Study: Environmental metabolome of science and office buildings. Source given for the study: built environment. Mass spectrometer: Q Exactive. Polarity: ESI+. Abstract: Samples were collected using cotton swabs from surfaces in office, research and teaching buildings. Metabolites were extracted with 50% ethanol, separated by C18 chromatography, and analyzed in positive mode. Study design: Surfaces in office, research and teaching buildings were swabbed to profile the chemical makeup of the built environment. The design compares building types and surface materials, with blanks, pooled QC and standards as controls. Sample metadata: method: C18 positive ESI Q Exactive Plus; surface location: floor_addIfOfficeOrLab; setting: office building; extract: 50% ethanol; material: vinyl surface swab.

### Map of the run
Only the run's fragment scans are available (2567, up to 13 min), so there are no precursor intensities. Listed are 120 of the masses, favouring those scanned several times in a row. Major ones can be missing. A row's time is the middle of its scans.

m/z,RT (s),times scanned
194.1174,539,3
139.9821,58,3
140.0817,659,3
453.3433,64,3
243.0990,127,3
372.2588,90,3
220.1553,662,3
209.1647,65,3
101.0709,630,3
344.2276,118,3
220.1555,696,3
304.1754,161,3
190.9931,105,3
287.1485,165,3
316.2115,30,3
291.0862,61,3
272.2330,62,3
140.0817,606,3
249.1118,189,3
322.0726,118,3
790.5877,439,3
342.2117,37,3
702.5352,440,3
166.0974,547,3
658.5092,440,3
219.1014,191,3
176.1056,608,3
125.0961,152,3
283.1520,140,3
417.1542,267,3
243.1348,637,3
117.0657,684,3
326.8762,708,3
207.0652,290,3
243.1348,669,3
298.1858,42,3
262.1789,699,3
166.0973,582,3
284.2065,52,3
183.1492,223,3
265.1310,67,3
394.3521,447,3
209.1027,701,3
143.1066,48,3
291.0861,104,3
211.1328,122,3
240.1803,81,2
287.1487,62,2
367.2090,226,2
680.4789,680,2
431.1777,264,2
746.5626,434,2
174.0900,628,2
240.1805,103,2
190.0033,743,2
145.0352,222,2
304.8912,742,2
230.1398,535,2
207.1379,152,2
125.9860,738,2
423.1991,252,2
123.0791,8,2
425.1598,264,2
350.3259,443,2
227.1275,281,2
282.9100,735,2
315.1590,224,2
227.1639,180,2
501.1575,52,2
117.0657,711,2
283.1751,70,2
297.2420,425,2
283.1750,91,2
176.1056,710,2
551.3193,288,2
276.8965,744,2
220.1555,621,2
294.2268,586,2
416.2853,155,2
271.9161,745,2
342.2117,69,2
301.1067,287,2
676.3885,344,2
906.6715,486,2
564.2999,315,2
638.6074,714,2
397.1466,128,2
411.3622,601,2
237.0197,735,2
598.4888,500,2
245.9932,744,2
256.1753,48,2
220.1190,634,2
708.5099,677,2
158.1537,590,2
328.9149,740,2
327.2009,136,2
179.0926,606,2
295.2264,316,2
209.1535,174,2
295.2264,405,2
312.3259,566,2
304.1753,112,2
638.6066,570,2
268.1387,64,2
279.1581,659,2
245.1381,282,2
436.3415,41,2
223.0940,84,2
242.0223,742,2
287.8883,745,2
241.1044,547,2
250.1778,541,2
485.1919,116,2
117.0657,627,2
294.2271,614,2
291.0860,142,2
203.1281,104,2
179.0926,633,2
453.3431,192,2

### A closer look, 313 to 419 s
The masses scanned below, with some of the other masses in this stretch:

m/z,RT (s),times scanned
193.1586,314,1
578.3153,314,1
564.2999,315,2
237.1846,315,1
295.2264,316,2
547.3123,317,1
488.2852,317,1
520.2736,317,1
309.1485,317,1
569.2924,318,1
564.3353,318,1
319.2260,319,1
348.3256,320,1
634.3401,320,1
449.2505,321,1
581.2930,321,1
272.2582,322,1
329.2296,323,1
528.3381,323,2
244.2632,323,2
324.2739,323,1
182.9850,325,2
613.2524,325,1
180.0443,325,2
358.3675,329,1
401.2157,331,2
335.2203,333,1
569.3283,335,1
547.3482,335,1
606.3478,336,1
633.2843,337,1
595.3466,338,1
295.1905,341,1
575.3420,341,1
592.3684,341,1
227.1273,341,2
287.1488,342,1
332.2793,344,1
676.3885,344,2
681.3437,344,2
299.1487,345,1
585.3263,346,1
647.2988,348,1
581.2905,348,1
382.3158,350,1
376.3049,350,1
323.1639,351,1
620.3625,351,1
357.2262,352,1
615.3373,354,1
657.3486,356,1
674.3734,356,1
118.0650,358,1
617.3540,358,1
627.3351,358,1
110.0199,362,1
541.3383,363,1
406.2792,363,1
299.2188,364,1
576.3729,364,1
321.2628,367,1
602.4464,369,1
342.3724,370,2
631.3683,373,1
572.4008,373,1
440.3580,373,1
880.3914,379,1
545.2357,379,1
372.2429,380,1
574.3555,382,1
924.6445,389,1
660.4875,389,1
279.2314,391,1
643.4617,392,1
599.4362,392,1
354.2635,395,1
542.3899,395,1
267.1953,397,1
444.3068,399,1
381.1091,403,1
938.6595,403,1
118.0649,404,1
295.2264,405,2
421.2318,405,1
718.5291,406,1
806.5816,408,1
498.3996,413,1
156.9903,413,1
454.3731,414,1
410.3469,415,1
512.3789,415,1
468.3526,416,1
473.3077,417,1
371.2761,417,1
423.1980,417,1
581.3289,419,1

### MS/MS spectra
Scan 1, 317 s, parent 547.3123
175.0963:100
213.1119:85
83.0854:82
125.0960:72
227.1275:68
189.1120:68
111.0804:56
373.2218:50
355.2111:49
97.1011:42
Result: Ion formula probably C27H47O11+.
Annotated peaks: m/z 373.2218 C19H33O7+; m/z 355.2111 C19H31O6+; m/z 227.1275 C12H19O4+; m/z 213.1119 C11H17O4+; m/z 189.1120 C9H17O4+; m/z 175.0963 C8H15O4+; m/z 125.0960 C8H13O+; m/z 111.0804 C7H11O+; m/z 97.1011 C7H13+; m/z 83.0854 C6H11+

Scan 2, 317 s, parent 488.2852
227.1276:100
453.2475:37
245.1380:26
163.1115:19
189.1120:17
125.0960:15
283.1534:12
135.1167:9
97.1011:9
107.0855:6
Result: Ion formula probably C24H42NO9+. Another ion of the same compound would help confirm this. (p = 0.73).
Annotated peaks: m/z 453.2475 C24H37O8+ loss of H2O + NH3; m/z 283.1534 C15H23O5+; m/z 245.1380 C12H21O5+; m/z 227.1276 C12H19O4+; m/z 189.1120 C9H17O4+; m/z 163.1115 C11H15O+; m/z 135.1167 C10H15+; m/z 125.0960 C8H13O+; m/z 107.0855 C8H11+; m/z 97.1011 C7H13+

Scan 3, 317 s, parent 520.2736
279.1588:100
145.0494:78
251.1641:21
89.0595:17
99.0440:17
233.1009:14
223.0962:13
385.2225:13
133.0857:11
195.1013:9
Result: Fragments with one fitting formula: 145.0494 C6H9O4+, 133.0857 C6H13O3+, 99.0440 C5H7O2+, 89.0595 C4H9O2+. No confident formula. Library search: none.

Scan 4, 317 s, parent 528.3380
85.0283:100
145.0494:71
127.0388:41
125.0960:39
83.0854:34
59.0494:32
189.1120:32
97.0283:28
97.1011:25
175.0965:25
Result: [M+NH4]+ of C24H46O11; probably CCCCCCCCCCCCOC1OC(CO)C(OC2OC(CO)C(O)C(O)C2O)C(O)C1O or a near isomer. (p = 0.80).
Ranked candidates for C24H46O11 [M+NH4]+: 44% CCCCCCCCCCCCOC1OC(CO)C(OC2OC(CO)C(O)C(O)C2O)C(O)C1O; 13% CCCCCCCCCCCCOC1OC(COC2OC(CO)C(O)C(O)C2O)C(O)C(O)C1O; 7% CCCCCCCCCCC(C)OC1OC(CO)C(OC2OC(CO)C(O)C(O)C2O)C(O)C1O; 36% other
Annotated peaks: m/z 189.1120 C9H17O4+; m/z 175.0965 C8H15O4+; m/z 145.0494 C6H9O4+; m/z 127.0388 C6H7O3+; m/z 125.0960 C8H13O+; m/z 97.1011 C7H13+; m/z 97.0283 C5H5O2+; m/z 85.0283 C4H5O2+; m/z 83.0854 C6H11+; m/z 59.0494 C3H7O+

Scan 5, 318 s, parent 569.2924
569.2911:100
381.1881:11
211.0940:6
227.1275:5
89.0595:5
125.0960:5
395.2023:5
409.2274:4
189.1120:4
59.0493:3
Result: Ion formula probably C27H46NaO11+. (p = 0.64).
Annotated peaks: m/z 569.2911 C27H46NaO11+ precursor; m/z 381.1881 C18H30NaO7+; m/z 227.1275 C12H19O4+; m/z 211.0940 C9H16NaO4+; m/z 189.1120 C9H17O4+; m/z 125.0960 C8H13O+; m/z 89.0595 C4H9O2+; m/z 59.0493 C3H7O+

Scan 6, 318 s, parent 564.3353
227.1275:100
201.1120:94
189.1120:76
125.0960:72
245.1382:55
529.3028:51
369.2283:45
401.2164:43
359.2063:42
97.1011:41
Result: Ion formula probably C27H50NO11+.
Annotated peaks: m/z 401.2164 C20H33O8+; m/z 359.2063 C18H31O7+; m/z 245.1382 C12H21O5+; m/z 227.1275 C12H19O4+; m/z 201.1120 C10H17O4+; m/z 189.1120 C9H17O4+; m/z 125.0960 C8H13O+; m/z 97.1011 C7H13+

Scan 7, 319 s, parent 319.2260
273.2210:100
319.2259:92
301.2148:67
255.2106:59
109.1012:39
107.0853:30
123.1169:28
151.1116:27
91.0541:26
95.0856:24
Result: Ion C20H31O3+, likely [M+H]+ of C20H30O3; structure open. (p = 0.78).
Ranked candidates: 12% Isosteviol, CC12CCC3C(CCC4C(C)(C(=O)O)CCCC34C)(CC1=O)C2 as [M+H]+; 9% Steviol, C=C1CC23CCC4C(C)(C(=O)O)CCCC4(C)C2CCC1(O)C3 as [M+H]+; 7% C=C1CCC2C(C)(C(=O)O)CCCC2(C)C1CCC(=CCO)CO as [M+H-H2O]+; 5% CC(C)C1=CC2(O)CCC3C(C)(C)CCCC34C(=O)OC24CC1 as [M+H]+; 67% other
Annotated peaks: m/z 319.2259 C20H31O3+ precursor; m/z 273.2210 C19H29O+ loss of CH2O2; m/z 255.2106 C19H27+ loss of CH2O2 + H2O; m/z 151.1116 C10H15O+; m/z 123.1169 C9H15+; m/z 109.1012 C8H13+; m/z 107.0853 C8H11+; m/z 95.0856 C7H11+; m/z 91.0541 C7H7+

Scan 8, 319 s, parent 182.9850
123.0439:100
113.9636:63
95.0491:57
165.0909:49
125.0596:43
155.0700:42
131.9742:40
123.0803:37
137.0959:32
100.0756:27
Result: Reads as iron adduct ion (FeC5H7N2O2+). This scan alone may not settle the call. (p = 0.92)

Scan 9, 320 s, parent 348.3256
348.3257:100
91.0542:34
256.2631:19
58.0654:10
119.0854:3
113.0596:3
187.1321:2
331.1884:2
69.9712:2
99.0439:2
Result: Ion C23H42NO+, likely [M]+ of C23H42NO; structure open. (p = 0.90). Likely class: Benzene and substituted derivatives.
Ranked candidates for C23H42NO [M]+: 8% CCCCCCCCCCCCC(O)C[N+](C)(C)Cc1ccccc1 (in silico); 3% CC(O)CCCCCCCCCCCC[N+](C)(C)Cc1ccccc1 (in silico); 89% other
Annotated peaks: m/z 348.3257 C23H42NO+ precursor; m/z 256.2631 C16H34NO+ loss of C7H8; m/z 119.0854 C9H11+; m/z 91.0542 C7H7+; m/z 58.0654 C3H8N+

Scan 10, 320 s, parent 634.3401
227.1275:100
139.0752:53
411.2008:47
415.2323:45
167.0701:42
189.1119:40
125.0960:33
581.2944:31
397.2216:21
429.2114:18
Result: Ion formula probably C30H52NO13+. (p = 0.69).
Annotated peaks: m/z 581.2944 C30H45O11+ loss of 2 H2O + NH3; m/z 429.2114 C21H33O9+; m/z 415.2323 C21H35O8+; m/z 411.2008 C21H31O8+; m/z 397.2216 C21H33O7+; m/z 227.1275 C12H19O4+; m/z 189.1119 C9H17O4+; m/z 167.0701 C9H11O3+; m/z 139.0752 C8H11O2+; m/z 125.0960 C8H13O+

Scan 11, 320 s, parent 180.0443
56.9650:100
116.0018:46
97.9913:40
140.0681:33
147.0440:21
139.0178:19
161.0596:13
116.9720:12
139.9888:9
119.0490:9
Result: No confident formula. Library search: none.

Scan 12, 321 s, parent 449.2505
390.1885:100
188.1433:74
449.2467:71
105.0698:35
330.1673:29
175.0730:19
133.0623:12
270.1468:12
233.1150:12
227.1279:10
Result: Fragments with one fitting formula: 105.0698 C8H9+. No confident formula. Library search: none.

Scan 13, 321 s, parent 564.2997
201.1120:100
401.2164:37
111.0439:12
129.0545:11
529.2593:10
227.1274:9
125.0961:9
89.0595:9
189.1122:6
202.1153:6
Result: Ion C26H46NO12+, likely [M+NH4]+ of C26H42O12; structure open. (p = 0.82). Likely class: Carboxylic acids and derivatives. This scan alone may not settle the call.
Ranked candidates for C26H42O12 [M+NH4]+: 14% O=C(O)CCCCC(=O)OCCCCOC(=O)CCCCC(=O)OCCCCOC(=O)CCCCC(=O)O (in silico); 86% other
Annotated peaks: m/z 401.2164 C20H33O8+; m/z 227.1274 C12H19O4+; m/z 201.1120 C10H17O4+; m/z 189.1122 C9H17O4+; m/z 129.0545 C6H9O3+; m/z 125.0961 C8H13O+; m/z 111.0439 C6H7O2+; m/z 89.0595 C4H9O2+

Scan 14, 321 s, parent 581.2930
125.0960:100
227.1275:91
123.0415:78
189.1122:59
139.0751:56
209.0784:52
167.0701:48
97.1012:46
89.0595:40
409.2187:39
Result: Fragments with one fitting formula: 167.0701 C9H11O3+, 125.0960 C8H13O+, 97.1012 C7H13+, 89.0595 C4H9O2+. Candidate ion formulas, none certain: C28H46NaO11+, score 0.16. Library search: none.

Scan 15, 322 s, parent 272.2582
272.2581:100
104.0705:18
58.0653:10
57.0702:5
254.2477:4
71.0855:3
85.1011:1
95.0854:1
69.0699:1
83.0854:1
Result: [M+H]+ of C16H33NO2; probably 2-(Dodecyldimethylammonio)acetate, CCCCCCCCCCCC[N+](C)(C)CC(=O)[O-] or a near isomer. (p = 0.81).
Annotated peaks: m/z 272.2581 C16H34NO2+ precursor; m/z 254.2477 C16H32NO+ loss of H2O; m/z 104.0705 C4H10NO2+; m/z 95.0854 C7H11+; m/z 85.1011 C6H13+; m/z 83.0854 C6H11+; m/z 71.0855 C5H11+; m/z 69.0699 C5H9+; m/z 58.0653 C3H8N+; m/z 57.0702 C4H9+

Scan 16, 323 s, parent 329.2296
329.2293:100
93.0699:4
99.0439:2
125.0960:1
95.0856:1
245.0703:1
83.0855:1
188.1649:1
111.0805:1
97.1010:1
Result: Ion C16H34NaO5+, likely [M+Na]+ of C16H34O5; structure open. (p = 0.92). Likely class: Organooxygen compounds. Another ion of the same compound would help confirm this.
Annotated peaks: m/z 329.2293 C16H34NaO5+ precursor; m/z 125.0960 C8H13O+; m/z 111.0805 C7H11O+; m/z 99.0439 C5H7O2+; m/z 97.1010 C7H13+; m/z 95.0856 C7H11+; m/z 93.0699 C7H9+; m/z 83.0855 C6H11+

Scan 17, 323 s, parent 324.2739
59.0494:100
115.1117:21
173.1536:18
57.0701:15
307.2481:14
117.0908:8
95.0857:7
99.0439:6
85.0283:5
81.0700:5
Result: Appears at about the same time as scan 16, and together they fit one molecule, C16H34O5, as [M+Na]+ there and [M+NH4]+ here. That would make the ion C16H38NO5+.
Annotated peaks: m/z 307.2481 C16H35O5+ loss of NH3; m/z 173.1536 C10H21O2+; m/z 117.0908 C6H13O2+; m/z 115.1117 C7H15O+; m/z 99.0439 C5H7O2+; m/z 95.0857 C7H11+; m/z 85.0283 C4H5O2+; m/z 81.0700 C6H9+; m/z 59.0494 C3H7O+; m/z 57.0701 C4H9+

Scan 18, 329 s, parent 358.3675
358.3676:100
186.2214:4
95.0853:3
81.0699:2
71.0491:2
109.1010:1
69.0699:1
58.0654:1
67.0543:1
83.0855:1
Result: Ion formula probably C22H48NO2+. (p = 0.58).
Annotated peaks: m/z 358.3676 C22H48NO2+ precursor; m/z 186.2214 C12H28N+; m/z 109.1010 C8H13+; m/z 95.0853 C7H11+; m/z 83.0855 C6H11+; m/z 81.0699 C6H9+; m/z 71.0491 C4H7O+; m/z 69.0699 C5H9+; m/z 67.0543 C5H7+; m/z 58.0654 C3H8N+

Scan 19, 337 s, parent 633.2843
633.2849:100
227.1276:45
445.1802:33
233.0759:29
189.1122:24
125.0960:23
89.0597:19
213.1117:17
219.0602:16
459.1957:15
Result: Fragments with one fitting formula: 125.0960 C8H13O+, 89.0597 C4H9O2+. No confident formula. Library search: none.

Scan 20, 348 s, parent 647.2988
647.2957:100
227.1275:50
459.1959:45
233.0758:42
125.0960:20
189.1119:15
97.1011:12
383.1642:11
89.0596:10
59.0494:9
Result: Fragments with one fitting formula: 125.0960 C8H13O+, 97.1011 C7H13+, 89.0596 C4H9O2+, 59.0494 C3H7O+. No confident formula. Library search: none.

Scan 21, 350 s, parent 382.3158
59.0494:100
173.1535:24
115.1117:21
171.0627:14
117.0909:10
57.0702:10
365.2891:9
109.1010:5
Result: Ion C19H44NO6+, likely [M+NH4]+ of C19H40O6; structure open. (p = 0.96).
Ranked candidates for C19H40O6 [M+NH4]+: 21% 5,8,11,14-tetramethyl-4,7,10,13,16-pentaoxaicosan-2-ol, CCCCOCC(C)OCC(C)OCC(C)OCC(C)OCC(C)O; 10% CCCCOC(C)COC(C)COC(C)COC(C)COC(C)CO; 6% CC(C)COC(C)COC(C)COC(C)COC(C)COC(C)CO; 63% other
Annotated peaks: m/z 365.2891 C19H41O6+ loss of NH3; m/z 173.1535 C10H21O2+; m/z 117.0909 C6H13O2+; m/z 115.1117 C7H15O+; m/z 109.1010 C8H13+; m/z 59.0494 C3H7O+; m/z 57.0702 C4H9+

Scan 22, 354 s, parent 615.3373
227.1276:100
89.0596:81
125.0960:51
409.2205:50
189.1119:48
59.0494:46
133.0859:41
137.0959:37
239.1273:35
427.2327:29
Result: Ion C31H51O12+, likely [M+H]+ of C31H50O12; structure open. (p = 0.78).
Annotated peaks: m/z 427.2327 C22H35O8+; m/z 409.2205 C22H33O7+; m/z 239.1273 C13H19O4+; m/z 227.1276 C12H19O4+; m/z 189.1119 C9H17O4+; m/z 137.0959 C9H13O+; m/z 133.0859 C6H13O3+; m/z 125.0960 C8H13O+; m/z 89.0596 C4H9O2+; m/z 59.0494 C3H7O+

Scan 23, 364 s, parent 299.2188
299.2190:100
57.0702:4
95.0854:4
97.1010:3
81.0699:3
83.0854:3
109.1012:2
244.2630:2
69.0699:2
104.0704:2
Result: Ion C15H32NaO4+, likely [M+Na]+ of C15H32O4; structure open. Another ion of the same compound would help confirm this. (p = 0.91).
Annotated peaks: m/z 299.2190 C15H32NaO4+ precursor; m/z 109.1012 C8H13+; m/z 97.1010 C7H13+; m/z 95.0854 C7H11+; m/z 83.0854 C6H11+; m/z 81.0699 C6H9+; m/z 69.0699 C5H9+; m/z 57.0702 C4H9+

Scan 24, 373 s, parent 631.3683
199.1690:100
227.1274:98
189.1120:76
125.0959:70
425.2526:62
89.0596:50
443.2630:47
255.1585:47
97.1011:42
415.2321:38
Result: The ion is C32H55O12+. (p = 0.99). Likely class: Glycerolipids.
Annotated peaks: m/z 443.2630 C23H39O8+; m/z 425.2526 C23H37O7+; m/z 415.2321 C21H35O8+; m/z 255.1585 C14H23O4+; m/z 227.1274 C12H19O4+; m/z 199.1690 C12H23O2+; m/z 189.1120 C9H17O4+; m/z 125.0959 C8H13O+; m/z 97.1011 C7H13+; m/z 89.0596 C4H9O2+

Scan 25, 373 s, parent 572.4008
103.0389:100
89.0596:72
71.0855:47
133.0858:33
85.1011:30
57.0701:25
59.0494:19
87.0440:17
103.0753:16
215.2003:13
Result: Ion C27H58NO11+, likely [M+NH4]+ of C27H54O11; structure open. (p = 0.97).
Ranked candidates for C27H54O11 [M+NH4]+: 21% CCCCCCCCCOCCOCCOCCOCCOCCOCCOCCOCCOCC(=O)O (in silico); 79% other
Annotated peaks: m/z 215.2003 C13H27O2+; m/z 133.0858 C6H13O3+; m/z 103.0753 C5H11O2+; m/z 103.0389 C4H7O3+; m/z 89.0596 C4H9O2+; m/z 87.0440 C4H7O2+; m/z 85.1011 C6H13+; m/z 71.0855 C5H11+; m/z 59.0494 C3H7O+; m/z 57.0701 C4H9+

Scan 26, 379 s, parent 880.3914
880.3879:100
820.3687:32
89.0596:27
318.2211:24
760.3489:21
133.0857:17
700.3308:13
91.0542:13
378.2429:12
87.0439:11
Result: Precursor loses C2H4O2 to 820.3687. Fragments with one fitting formula: 133.0857 C6H13O3+, 91.0542 C7H7+, 89.0596 C4H9O2+, 87.0439 C4H7O2+. No confident formula. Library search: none.

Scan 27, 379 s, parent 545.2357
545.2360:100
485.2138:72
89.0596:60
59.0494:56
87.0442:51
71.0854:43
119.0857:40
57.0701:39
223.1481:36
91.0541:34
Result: Ion formula probably C27H38NaO10+. (p = 0.58).
Annotated peaks: m/z 545.2360 C27H38NaO10+ precursor; m/z 485.2138 C25H34NaO8+ loss of C2H4O2; m/z 223.1481 C17H19+; m/z 119.0857 C9H11+; m/z 91.0541 C7H7+; m/z 89.0596 C4H9O2+; m/z 87.0442 C4H7O2+; m/z 71.0854 C5H11+; m/z 59.0494 C3H7O+; m/z 57.0701 C4H9+

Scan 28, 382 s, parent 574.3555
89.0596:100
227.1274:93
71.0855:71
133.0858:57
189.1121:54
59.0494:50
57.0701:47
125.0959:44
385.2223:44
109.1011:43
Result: Fragments with one fitting formula: 133.0858 C6H13O3+, 125.0959 C8H13O+, 109.1011 C8H13+, 89.0596 C4H9O2+, 71.0855 C5H11+, 59.0494 C3H7O+, 57.0701 C4H9+. No confident formula. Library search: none.

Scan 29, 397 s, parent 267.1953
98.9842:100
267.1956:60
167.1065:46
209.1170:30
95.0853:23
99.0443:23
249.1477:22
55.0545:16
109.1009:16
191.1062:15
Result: The ion is C16H27O3+. (p = 0.99).
Annotated peaks: m/z 267.1956 C16H27O3+ precursor; m/z 209.1170 C12H17O3+ loss of C4H10; m/z 167.1065 C10H15O2+; m/z 109.1009 C8H13+; m/z 99.0443 C5H7O2+; m/z 95.0853 C7H11+; m/z 55.0545 C4H7+

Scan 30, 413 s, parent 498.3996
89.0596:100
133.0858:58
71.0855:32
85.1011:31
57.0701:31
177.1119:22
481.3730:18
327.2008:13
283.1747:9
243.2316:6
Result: [M+NH4]+ of C25H52O8; a weak lead is CCCCCCCCCCCOCCOCCOCCOCCOCCOCCOCCO or something close to it. (p = 0.52). Likely class: Organooxygen compounds.
Annotated peaks: m/z 481.3730 C25H53O8+ loss of NH3; m/z 327.2008 C14H31O8+; m/z 283.1747 C12H27O7+; m/z 243.2316 C15H31O2+; m/z 177.1119 C8H17O4+; m/z 133.0858 C6H13O3+; m/z 89.0596 C4H9O2+; m/z 85.1011 C6H13+; m/z 71.0855 C5H11+; m/z 57.0701 C4H9+

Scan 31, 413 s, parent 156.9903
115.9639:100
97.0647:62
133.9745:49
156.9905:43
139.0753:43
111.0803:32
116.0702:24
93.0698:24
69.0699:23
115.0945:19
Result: Reads as inorganic or metal-containing ion. This scan alone may not settle the call. (p = 0.78)

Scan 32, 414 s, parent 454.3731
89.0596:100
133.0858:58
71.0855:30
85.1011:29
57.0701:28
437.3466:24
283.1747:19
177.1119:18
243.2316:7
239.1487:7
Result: [M+NH4]+ of C23H48O7; a weak lead is CCCCCCCCCCCOCCOCCOCCOCCOCCOCCO or something close to it. (p = 0.67).
Annotated peaks: m/z 437.3466 C23H49O7+ loss of NH3; m/z 283.1747 C12H27O7+; m/z 243.2316 C15H31O2+; m/z 239.1487 C10H23O6+; m/z 177.1119 C8H17O4+; m/z 133.0858 C6H13O3+; m/z 89.0596 C4H9O2+; m/z 85.1011 C6H13+; m/z 71.0855 C5H11+; m/z 57.0701 C4H9+

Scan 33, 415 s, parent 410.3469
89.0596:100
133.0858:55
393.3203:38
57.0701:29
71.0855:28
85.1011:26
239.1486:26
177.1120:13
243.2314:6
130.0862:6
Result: [M+NH4]+ of C21H44O6; a weak lead is 2-[2-[2-[2-(2-undecoxyethoxy)ethoxy]ethoxy]ethoxy]ethanol, CCCCCCCCCCCOCCOCCOCCOCCOCCO or something close to it. (p = 0.57). Likely class: Organooxygen compounds.
Annotated peaks: m/z 393.3203 C21H45O6+ loss of NH3; m/z 239.1486 C10H23O6+; m/z 85.1011 C6H13+; m/z 71.0855 C5H11+; m/z 57.0701 C4H9+

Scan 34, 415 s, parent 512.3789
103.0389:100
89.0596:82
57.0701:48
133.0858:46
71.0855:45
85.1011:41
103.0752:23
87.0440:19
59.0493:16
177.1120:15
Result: Ion formula probably C25H54NO9+. (p = 0.62).
Annotated peaks: m/z 177.1120 C8H17O4+; m/z 133.0858 C6H13O3+; m/z 103.0752 C5H11O2+; m/z 103.0389 C4H7O3+; m/z 89.0596 C4H9O2+; m/z 87.0440 C4H7O2+; m/z 85.1011 C6H13+; m/z 71.0855 C5H11+; m/z 59.0493 C3H7O+; m/z 57.0701 C4H9+

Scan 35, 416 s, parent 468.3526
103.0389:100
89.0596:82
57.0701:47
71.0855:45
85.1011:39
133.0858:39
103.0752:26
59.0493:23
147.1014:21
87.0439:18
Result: [M+NH4]+ of C23H46O8; a weak lead is CCCCCCCCCCCOCCOCCOCCOCCOCCOCC(=O)O or something close to it. (p = 0.56).
Annotated peaks: m/z 147.1014 C7H15O3+; m/z 133.0858 C6H13O3+; m/z 103.0752 C5H11O2+; m/z 103.0389 C4H7O3+; m/z 89.0596 C4H9O2+; m/z 87.0439 C4H7O2+; m/z 85.1011 C6H13+; m/z 71.0855 C5H11+; m/z 59.0493 C3H7O+; m/z 57.0701 C4H9+

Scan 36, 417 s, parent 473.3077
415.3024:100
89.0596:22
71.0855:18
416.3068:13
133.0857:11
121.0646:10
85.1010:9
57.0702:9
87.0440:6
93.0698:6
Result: Elutes with scan 35, and the two masses fit one molecule, C23H46O8, as [M+NH4]+ there and [M+Na]+ here. From this scan alone: Fragments with one fitting formula: 133.0857 C6H13O3+, 121.0646 C8H9O+, 93.0698 C7H9+, 89.0596 C4H9O2+, 87.0440 C4H7O2+, 85.1010 C6H13+, 71.0855 C5H11+, 57.0702 C4H9+. No confident formula. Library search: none.

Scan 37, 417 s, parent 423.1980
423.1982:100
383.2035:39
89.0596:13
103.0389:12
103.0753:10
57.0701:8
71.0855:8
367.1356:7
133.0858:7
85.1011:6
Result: Ion formula probably C20H32NaO8+. (p = 0.63).
Annotated peaks: m/z 423.1982 C20H32NaO8+ precursor; m/z 367.1356 C16H24NaO8+ loss of C4H8; m/z 133.0858 C6H13O3+; m/z 103.0753 C5H11O2+; m/z 103.0389 C4H7O3+; m/z 89.0596 C4H9O2+; m/z 85.1011 C6H13+; m/z 71.0855 C5H11+; m/z 57.0701 C4H9+

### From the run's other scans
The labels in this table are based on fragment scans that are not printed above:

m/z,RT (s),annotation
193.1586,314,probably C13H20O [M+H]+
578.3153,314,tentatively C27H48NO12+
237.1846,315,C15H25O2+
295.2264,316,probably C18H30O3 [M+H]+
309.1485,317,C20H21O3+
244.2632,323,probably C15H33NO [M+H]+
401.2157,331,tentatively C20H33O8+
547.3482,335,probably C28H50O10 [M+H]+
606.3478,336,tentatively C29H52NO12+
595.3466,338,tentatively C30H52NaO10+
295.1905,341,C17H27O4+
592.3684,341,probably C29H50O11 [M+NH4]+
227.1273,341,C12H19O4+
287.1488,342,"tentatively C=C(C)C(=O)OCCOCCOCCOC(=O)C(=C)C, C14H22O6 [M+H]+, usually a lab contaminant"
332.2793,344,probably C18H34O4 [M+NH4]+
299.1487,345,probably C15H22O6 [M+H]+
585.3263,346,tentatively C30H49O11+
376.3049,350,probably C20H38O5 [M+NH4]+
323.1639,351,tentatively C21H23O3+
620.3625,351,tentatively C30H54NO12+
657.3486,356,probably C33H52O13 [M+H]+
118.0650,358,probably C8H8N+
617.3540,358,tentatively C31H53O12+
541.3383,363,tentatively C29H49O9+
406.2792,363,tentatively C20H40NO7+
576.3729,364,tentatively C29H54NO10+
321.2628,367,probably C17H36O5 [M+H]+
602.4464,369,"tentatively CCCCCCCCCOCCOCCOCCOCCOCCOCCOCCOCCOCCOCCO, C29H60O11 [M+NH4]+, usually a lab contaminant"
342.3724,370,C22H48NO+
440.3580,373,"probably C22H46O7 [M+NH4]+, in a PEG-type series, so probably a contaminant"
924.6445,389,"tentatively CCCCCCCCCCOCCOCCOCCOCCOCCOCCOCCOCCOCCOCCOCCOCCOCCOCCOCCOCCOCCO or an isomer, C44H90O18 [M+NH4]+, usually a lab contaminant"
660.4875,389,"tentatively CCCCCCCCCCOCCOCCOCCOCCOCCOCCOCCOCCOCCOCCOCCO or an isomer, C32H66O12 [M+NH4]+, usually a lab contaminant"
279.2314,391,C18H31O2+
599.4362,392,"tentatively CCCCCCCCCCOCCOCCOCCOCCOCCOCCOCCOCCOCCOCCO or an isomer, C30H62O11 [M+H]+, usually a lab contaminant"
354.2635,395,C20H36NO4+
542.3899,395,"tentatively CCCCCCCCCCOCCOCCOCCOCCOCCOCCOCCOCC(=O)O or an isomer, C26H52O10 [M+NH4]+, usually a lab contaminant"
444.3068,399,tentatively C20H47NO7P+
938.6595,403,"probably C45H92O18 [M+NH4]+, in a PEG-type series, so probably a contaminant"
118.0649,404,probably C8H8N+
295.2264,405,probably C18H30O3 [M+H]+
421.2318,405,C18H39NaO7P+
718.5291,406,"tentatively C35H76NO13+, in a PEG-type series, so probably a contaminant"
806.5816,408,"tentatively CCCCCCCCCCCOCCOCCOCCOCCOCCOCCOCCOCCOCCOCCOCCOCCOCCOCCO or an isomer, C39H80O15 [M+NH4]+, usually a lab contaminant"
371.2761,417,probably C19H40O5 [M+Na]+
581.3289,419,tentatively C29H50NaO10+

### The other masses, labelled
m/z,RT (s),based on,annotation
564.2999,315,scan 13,probably C26H42O12 [M+NH4]+
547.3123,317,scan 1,tentatively C27H47O11+
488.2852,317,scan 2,tentatively C24H42NO9+
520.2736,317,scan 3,unassigned
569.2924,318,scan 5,tentatively C27H46NaO11+
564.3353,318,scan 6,tentatively C27H50NO11+
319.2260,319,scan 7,probably C20H30O3 [M+H]+
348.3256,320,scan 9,probably C23H42NO [M]+
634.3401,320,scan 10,tentatively C30H52NO13+
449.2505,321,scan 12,unassigned
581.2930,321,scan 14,unassigned
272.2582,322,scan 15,"likely 2-(Dodecyldimethylammonio)acetate or an isomer, C16H33NO2 [M+H]+, usually a lab contaminant"
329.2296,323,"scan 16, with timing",probably [M+Na]+ of the molecule that gives 324.2739 (C16H34O5)
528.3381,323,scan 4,"likely CCCCCCCCCCCCOC1OC(CO)C(OC2OC(CO)C(O)C(O)C2O)C(O)C1O or an isomer, C24H46O11 [M+NH4]+, usually a lab contaminant"
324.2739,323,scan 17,probably C16H34O5 [M+NH4]+
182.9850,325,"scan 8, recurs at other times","probably an iron adduct ion (perhaps background, or a peak's tail)"
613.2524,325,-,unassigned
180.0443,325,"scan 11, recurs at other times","unassigned (perhaps background, or a peak's tail)"
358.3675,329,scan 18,tentatively C22H48NO2+
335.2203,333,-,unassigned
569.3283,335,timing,probably [M+Na]+ of the molecule that gives 547.3482 (C28H50O10)
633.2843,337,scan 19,unassigned
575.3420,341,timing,probably [M+H]+ of the molecule that gives 592.3684 (C29H50O11)
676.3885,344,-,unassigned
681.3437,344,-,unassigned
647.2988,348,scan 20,unassigned
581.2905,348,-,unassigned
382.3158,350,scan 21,probably C19H40O6 [M+NH4]+
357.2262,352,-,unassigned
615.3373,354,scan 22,probably C31H50O12 [M+H]+
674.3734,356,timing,probably [M+NH4]+ of the molecule that gives 657.3486 (C33H52O13)
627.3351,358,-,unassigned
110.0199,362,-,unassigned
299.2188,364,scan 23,probably C15H32O4 [M+Na]+
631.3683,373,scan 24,C32H55O12+
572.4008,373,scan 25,probably C27H54O11 [M+NH4]+
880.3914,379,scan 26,unassigned
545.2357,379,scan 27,tentatively C27H38NaO10+
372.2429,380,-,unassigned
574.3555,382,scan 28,unassigned
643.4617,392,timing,"probably [M+H]+ of the molecule that gives 660.4875 (tentatively CCCCCCCCCCOCCOCCOCCOCCOCCOCCOCCOCCOCCOCCOCCO or an isomer), usually a lab contaminant"
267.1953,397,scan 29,C16H27O3+
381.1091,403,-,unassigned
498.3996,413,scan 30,"tentatively CCCCCCCCCCCOCCOCCOCCOCCOCCOCCOCCO or an isomer, C25H52O8 [M+NH4]+, usually a lab contaminant"
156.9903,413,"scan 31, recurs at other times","probably an inorganic or metal-containing ion (perhaps background, or a peak's tail)"
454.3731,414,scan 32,"tentatively CCCCCCCCCCCOCCOCCOCCOCCOCCOCCO or an isomer, C23H48O7 [M+NH4]+, usually a lab contaminant"
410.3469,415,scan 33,"tentatively 2-[2-[2-[2-(2-undecoxyethoxy)ethoxy]ethoxy]ethoxy]ethanol or an isomer, C21H44O6 [M+NH4]+, usually a lab contaminant"
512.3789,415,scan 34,tentatively C25H54NO9+
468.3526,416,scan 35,"tentatively CCCCCCCCCCCOCCOCCOCCOCCOCCOCC(=O)O or an isomer, C23H46O8 [M+NH4]+, usually a lab contaminant"
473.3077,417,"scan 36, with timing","probably [M+Na]+ of the molecule that gives 468.3526 (tentatively CCCCCCCCCCCOCCOCCOCCOCCOCCOCC(=O)O or an isomer), usually a lab contaminant"
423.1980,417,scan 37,tentatively C20H32NaO8+

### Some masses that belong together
- At 323 s, 2 masses probably come from one molecule, C16H34O5: 324.2739 [M+NH4]+ and 329.2296 [M+Na]+.
- At 335 s, 2 masses probably come from one molecule, C28H50O10: 547.3482 [M+H]+ and 569.3283 [M+Na]+.
- At 341 s, 2 masses probably come from one molecule, C29H50O11: 592.3684 [M+NH4]+ and 575.3420 [M+H]+.
- At 356 s, 2 masses probably come from one molecule, C33H52O13: 657.3486 [M+H]+ and 674.3734 [M+NH4]+.
- At 389 s, 2 masses probably come from one molecule, tentatively CCCCCCCCCCOCCOCCOCCOCCOCCOCCOCCOCCOCCOCCOCCO or an isomer (C32H66O12), usually a lab contaminant: 660.4875 [M+NH4]+ and 643.4617 [M+H]+.
- At 416 s, 2 masses probably come from one molecule, tentatively CCCCCCCCCCCOCCOCCOCCOCCOCCOCC(=O)O or an isomer (C23H46O8), usually a lab contaminant: 468.3526 [M+NH4]+ and 473.3077 [M+Na]+.